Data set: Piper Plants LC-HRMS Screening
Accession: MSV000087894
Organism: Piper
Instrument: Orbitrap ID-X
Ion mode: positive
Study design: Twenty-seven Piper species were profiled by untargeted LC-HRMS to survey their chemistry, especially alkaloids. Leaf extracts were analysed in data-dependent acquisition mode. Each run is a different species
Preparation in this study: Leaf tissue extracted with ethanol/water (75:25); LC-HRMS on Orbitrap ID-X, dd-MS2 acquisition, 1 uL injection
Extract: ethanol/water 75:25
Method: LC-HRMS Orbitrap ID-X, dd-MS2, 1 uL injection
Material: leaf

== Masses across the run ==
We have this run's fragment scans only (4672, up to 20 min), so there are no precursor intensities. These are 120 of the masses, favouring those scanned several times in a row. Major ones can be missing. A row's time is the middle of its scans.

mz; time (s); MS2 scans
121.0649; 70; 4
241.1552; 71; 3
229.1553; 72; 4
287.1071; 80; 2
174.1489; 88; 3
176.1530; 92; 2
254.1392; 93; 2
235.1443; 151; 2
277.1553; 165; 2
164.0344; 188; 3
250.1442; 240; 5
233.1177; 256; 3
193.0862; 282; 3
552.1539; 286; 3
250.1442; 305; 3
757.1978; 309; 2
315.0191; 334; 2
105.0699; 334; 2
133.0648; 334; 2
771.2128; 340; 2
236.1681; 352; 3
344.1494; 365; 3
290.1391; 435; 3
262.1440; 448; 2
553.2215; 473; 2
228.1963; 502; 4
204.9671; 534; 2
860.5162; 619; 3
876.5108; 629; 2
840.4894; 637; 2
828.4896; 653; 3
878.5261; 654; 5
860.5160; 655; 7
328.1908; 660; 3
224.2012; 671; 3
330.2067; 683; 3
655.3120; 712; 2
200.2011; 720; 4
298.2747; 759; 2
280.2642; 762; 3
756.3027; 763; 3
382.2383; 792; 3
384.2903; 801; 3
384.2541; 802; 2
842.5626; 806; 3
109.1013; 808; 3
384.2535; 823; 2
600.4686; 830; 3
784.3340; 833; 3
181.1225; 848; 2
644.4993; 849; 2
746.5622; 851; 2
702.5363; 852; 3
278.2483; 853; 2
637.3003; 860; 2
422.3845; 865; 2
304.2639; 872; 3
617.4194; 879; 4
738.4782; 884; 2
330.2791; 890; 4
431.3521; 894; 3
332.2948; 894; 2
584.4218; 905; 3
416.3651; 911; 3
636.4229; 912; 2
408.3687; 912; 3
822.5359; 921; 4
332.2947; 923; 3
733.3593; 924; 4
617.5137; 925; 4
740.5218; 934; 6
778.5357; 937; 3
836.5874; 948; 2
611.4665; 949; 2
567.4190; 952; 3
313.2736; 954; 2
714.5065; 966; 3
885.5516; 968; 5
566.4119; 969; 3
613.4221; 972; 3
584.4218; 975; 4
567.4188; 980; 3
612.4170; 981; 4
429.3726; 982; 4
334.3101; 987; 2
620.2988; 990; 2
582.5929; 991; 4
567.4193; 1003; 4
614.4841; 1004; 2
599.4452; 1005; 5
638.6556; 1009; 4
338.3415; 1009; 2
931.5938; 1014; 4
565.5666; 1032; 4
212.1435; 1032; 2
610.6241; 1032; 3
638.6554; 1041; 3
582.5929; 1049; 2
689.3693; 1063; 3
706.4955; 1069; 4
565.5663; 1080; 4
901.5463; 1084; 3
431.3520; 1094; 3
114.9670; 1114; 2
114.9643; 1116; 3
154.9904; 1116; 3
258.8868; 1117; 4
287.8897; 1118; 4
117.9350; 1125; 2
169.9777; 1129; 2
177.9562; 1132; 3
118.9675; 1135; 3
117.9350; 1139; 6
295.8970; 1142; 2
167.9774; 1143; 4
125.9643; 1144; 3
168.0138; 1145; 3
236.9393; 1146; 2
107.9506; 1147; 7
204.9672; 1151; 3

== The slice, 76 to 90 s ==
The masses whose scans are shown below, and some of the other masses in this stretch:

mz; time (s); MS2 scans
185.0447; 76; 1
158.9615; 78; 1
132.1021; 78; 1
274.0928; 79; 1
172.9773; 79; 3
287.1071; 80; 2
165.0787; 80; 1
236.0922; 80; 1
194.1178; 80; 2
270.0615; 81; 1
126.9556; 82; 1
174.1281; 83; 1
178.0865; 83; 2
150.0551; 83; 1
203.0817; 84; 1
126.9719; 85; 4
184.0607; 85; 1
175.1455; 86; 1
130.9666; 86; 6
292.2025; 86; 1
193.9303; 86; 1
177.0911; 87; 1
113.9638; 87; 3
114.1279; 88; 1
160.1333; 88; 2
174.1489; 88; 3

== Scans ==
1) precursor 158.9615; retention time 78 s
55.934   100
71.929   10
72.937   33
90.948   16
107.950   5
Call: Reads as salt cluster ion. (p = 0.80)

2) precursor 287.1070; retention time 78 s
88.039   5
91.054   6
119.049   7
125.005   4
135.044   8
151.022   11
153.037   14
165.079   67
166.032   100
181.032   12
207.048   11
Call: Likely formula C12H18N2O4S ([M+H]+, ion C12H19N2O4S+). (p = 0.86). Class: Carboxylic acids and derivatives. A better scan would help confirm this.
Assigned peaks:
  88.039 C3H6NO2+
  91.054 C7H7+
  119.049 C8H7O+
  125.005 C6H5OS+
  135.044 C8H7O2+
  151.022 C8H7OS+
  153.037 C8H9OS+
  165.079 C9H11NO2+•
  166.032 C8H8NOS+
  181.032 C9H9O2S+
  207.048 C11H11O2S+

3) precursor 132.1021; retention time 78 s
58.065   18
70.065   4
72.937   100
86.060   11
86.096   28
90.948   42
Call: Likely formula C6H13NO2 ([M+H]+, ion C6H14NO2+). Much of the strong signal is not assigned to this ion.

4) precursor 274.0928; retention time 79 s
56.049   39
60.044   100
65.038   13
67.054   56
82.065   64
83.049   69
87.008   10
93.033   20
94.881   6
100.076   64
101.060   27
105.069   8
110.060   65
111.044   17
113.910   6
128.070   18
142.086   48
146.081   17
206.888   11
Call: Ion formula probably C11H16NO7+. (p = 0.50).
Assigned peaks:
  56.049 C3H6N+
  60.044 C2H6NO+
  65.038 C5H5+
  67.054 C5H7+
  82.065 C5H8N+
  83.049 C5H7O+
  87.008 C3H3O3+
  93.033 C6H5O+
  100.076 C5H10NO+
  101.060 C5H9O2+
  105.069 C8H9+
  110.060 C6H8NO+
  111.044 C6H7O2+
  128.070 C6H10NO2+
  142.086 C7H12NO2+
  146.081 C6H12NO3+

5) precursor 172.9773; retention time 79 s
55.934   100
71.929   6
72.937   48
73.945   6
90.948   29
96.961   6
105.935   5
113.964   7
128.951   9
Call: Reads as inorganic or metal-containing ion. (p = 0.80)

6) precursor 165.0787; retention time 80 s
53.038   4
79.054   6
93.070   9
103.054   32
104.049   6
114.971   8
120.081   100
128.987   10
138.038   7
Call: Low-mass fragments fit 120.081 C8H10N+, 104.049 C7H6N+, 103.054 C8H7+, 93.070 C7H9+. Possible markers: 120.081 (phenylalanine immonium). No formula scored well. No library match.

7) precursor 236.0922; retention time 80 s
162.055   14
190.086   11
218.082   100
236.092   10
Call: Likely formula C12H13NO4 ([M+H]+, ion C12H14NO4+). (p = 0.79).
Assigned peaks:
  162.055 C9H8NO2+
  190.086 C11H12NO2+
  218.082 C12H12NO3+
  236.092 C12H14NO4+ (precursor)

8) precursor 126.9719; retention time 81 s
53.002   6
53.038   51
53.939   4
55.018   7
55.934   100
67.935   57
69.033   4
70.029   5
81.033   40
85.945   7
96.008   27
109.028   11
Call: Likely iron adduct ion: FeC3H5NO+. (p = 0.97)

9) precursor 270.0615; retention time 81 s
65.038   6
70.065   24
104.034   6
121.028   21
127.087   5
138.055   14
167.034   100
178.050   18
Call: Candidate ion formulas, none certain: C11H12NO7+, score 0.89. The first would be C11H11NO7 as [M+H]+. Assuming C11H12NO7+: fragment formulas: 178.050 C9H8NO3+, 167.034 C8H7O4+, 138.055 C7H8NO2+, 121.028 C7H5O2+, 104.034 C3H6NO3+, 70.065 C4H8N+, 65.038 C5H5+. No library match.

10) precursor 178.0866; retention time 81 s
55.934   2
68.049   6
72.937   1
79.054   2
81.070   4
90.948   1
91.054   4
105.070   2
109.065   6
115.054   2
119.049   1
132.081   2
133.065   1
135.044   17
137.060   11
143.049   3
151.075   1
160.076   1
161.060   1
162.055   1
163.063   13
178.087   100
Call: Ion formula C10H12NO2+; adduct and structure open. (p = 1.00).
Assigned peaks:
  68.049 C4H6N+
  79.054 C6H7+
  81.070 C6H9+
  91.054 C7H7+
  105.070 C8H9+
  109.065 C7H9O+
  115.054 C9H7+
  119.049 C8H7O+
  132.081 C9H10N+
  133.065 C9H9O+
  135.044 C8H7O2+
  137.060 C8H9O2+
  143.049 C10H7O+
  151.075 C9H11O2+
  160.076 C10H10NO+
  161.060 C10H9O2+
  162.055 C9H8NO2+
  163.063 C9H9NO2+•
  178.087 C10H12NO2+ (precursor)

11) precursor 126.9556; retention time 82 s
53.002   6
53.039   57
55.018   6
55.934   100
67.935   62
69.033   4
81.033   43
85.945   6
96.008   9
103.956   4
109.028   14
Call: No formula scored well. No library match.

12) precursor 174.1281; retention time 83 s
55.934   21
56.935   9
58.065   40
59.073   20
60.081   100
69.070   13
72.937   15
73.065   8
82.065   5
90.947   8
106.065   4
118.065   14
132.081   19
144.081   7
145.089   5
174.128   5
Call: Likely formula C12H15N ([M+H]+, ion C12H16N+). (p = 0.79).
Assigned peaks:
  58.065 C3H8N+
  60.081 C3H10N+
  69.070 C5H9+
  82.065 C5H8N+
  106.065 C7H8N+
  118.065 C8H8N+
  132.081 C9H10N+
  144.081 C10H10N+
  174.128 C12H16N+ (precursor)

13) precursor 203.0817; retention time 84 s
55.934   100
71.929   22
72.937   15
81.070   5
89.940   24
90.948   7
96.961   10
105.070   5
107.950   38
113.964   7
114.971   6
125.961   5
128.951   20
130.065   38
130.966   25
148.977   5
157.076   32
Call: Ion formula probably C11H11N2O2+. Much of the strong signal is not assigned to this ion.

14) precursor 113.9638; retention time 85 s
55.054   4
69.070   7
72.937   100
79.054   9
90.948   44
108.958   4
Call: Likely iron adduct ion: FeC2H4NO+. (p = 0.97)

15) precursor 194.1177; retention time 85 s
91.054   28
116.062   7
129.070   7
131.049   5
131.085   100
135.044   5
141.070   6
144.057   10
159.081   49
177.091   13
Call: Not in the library, but it fragments like Salsolinol (CC1NCCc2cc(O)c(O)cc21) offset by +14.0157 = +CH2. That gives C11H15NO2 ([M+H]+). Most simply one more CH2 (methylated form or homolog), position undetermined. The formula is firmer than the structure.
Assigned peaks:
  91.054 C7H7+
  129.070 C10H9+
  131.085 C10H11+
  135.044 C8H7O2+
  141.070 C11H9+
  159.081 C11H11O+
  177.091 C11H13O2+

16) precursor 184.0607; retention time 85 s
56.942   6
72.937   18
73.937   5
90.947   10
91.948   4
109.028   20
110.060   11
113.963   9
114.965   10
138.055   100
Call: Ion formula C8H10NO4+; adduct and structure open. (p = 1.00).
Ranked candidates for C8H9NO4 [M+H]+:
  2-(4-methyl-2,6-dioxo-3H-pyridin-1-yl)acetic acid, CC1=CC(=O)N(CC(=O)O)C(=O)C1, p=0.14
  other, p=0.86
Assigned peaks:
  109.028 C6H5O2+
  110.060 C6H8NO+
  138.055 C7H8NO2+

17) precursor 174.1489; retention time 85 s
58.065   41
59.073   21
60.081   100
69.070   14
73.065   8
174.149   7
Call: Ion formula C9H20NO2+; adduct and structure open. (p = 1.00). Class: Carboxylic acids and derivatives.
Assigned peaks:
  58.065 C3H8N+
  60.081 C3H10N+
  69.070 C5H9+
  73.065 C4H9O+
  174.149 C9H20NO2+ (precursor)

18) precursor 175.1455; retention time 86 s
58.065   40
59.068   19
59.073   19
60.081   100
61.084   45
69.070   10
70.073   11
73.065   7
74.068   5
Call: Low-mass fragments fit 73.065 C4H9O+, 69.070 C5H9+, 60.081 C3H10N+, 58.065 C3H8N+. No formula scored well. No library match.

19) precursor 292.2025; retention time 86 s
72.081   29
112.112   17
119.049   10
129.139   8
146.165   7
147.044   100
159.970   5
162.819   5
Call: Likely formula C16H25N3O2 ([M+H]+, ion C16H26N3O2+). (p = 0.90).
Ranked candidates for C16H25N3O2 [M+H]+:
  NCCCCNCCCNC(=O)C=Cc1ccc(O)cc1 (in silico), p=0.19
  p-Coumaroyl spermidine, NCCCNCCCCNC(=O)C=Cc1ccc(O)cc1, p=0.13
  other, p=0.68
Assigned peaks:
  72.081 C4H10N+
  112.112 C7H14N+
  119.049 C8H7O+
  129.139 C7H17N2+
  146.165 C7H20N3+
  147.044 C9H7O2+

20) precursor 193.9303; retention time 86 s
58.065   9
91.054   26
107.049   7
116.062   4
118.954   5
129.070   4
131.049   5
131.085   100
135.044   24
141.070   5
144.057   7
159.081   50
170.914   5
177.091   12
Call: No formula scored well. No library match.

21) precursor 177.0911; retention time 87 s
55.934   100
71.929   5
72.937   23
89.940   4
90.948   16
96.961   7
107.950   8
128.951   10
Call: Ion formula C11H13O2+; adduct and structure open. This ion alone may not settle the call. Much of the strong signal is not assigned to this ion.

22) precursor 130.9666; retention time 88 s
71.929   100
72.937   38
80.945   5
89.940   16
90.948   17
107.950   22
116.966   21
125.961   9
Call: Reads as inorganic or metal-containing ion. (p = 0.80)

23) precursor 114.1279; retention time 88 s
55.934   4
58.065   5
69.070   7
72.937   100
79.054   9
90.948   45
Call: Ion formula probably C7H16N+. Much of the strong signal is not assigned to this ion.

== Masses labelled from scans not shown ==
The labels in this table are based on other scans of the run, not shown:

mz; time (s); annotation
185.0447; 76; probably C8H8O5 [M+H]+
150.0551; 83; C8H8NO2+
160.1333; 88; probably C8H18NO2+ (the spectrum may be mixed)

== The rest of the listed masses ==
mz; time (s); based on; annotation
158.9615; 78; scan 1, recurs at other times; probably a salt cluster ion (perhaps background, or a peak's tail)
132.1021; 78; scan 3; probably C6H13NO2 [M+H]+ (the spectrum may be mixed)
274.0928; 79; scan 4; tentatively C11H16NO7+
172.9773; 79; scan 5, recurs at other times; probably an inorganic or metal-containing ion (perhaps background, or a peak's tail)
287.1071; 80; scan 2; probably C12H18N2O4S [M+H]+
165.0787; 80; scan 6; unknown
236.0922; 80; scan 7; probably C12H13NO4 [M+H]+
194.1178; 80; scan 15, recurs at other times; probably C11H15NO2 [M+H]+ (perhaps background, or a peak's tail)
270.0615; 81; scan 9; unknown
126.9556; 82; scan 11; unknown
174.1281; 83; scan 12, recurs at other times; probably C12H15N [M+H]+ (perhaps background, or a peak's tail)
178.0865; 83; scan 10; C10H12NO2+
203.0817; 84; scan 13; tentatively C11H11N2O2+ (the spectrum may be mixed)
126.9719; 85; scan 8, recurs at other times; probably an iron adduct ion (perhaps background, or a peak's tail)
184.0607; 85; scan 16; C8H10NO4+
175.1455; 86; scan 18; unknown
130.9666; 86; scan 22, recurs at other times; probably an inorganic or metal-containing ion (perhaps background, or a peak's tail)
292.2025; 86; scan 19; probably C16H25N3O2 [M+H]+
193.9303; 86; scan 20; unknown
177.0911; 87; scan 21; probably C11H13O2+ (the spectrum may be mixed)
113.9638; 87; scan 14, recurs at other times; probably an iron adduct ion (perhaps background, or a peak's tail)
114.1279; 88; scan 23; tentatively C7H16N+ (the spectrum may be mixed)
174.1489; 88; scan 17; C9H20NO2+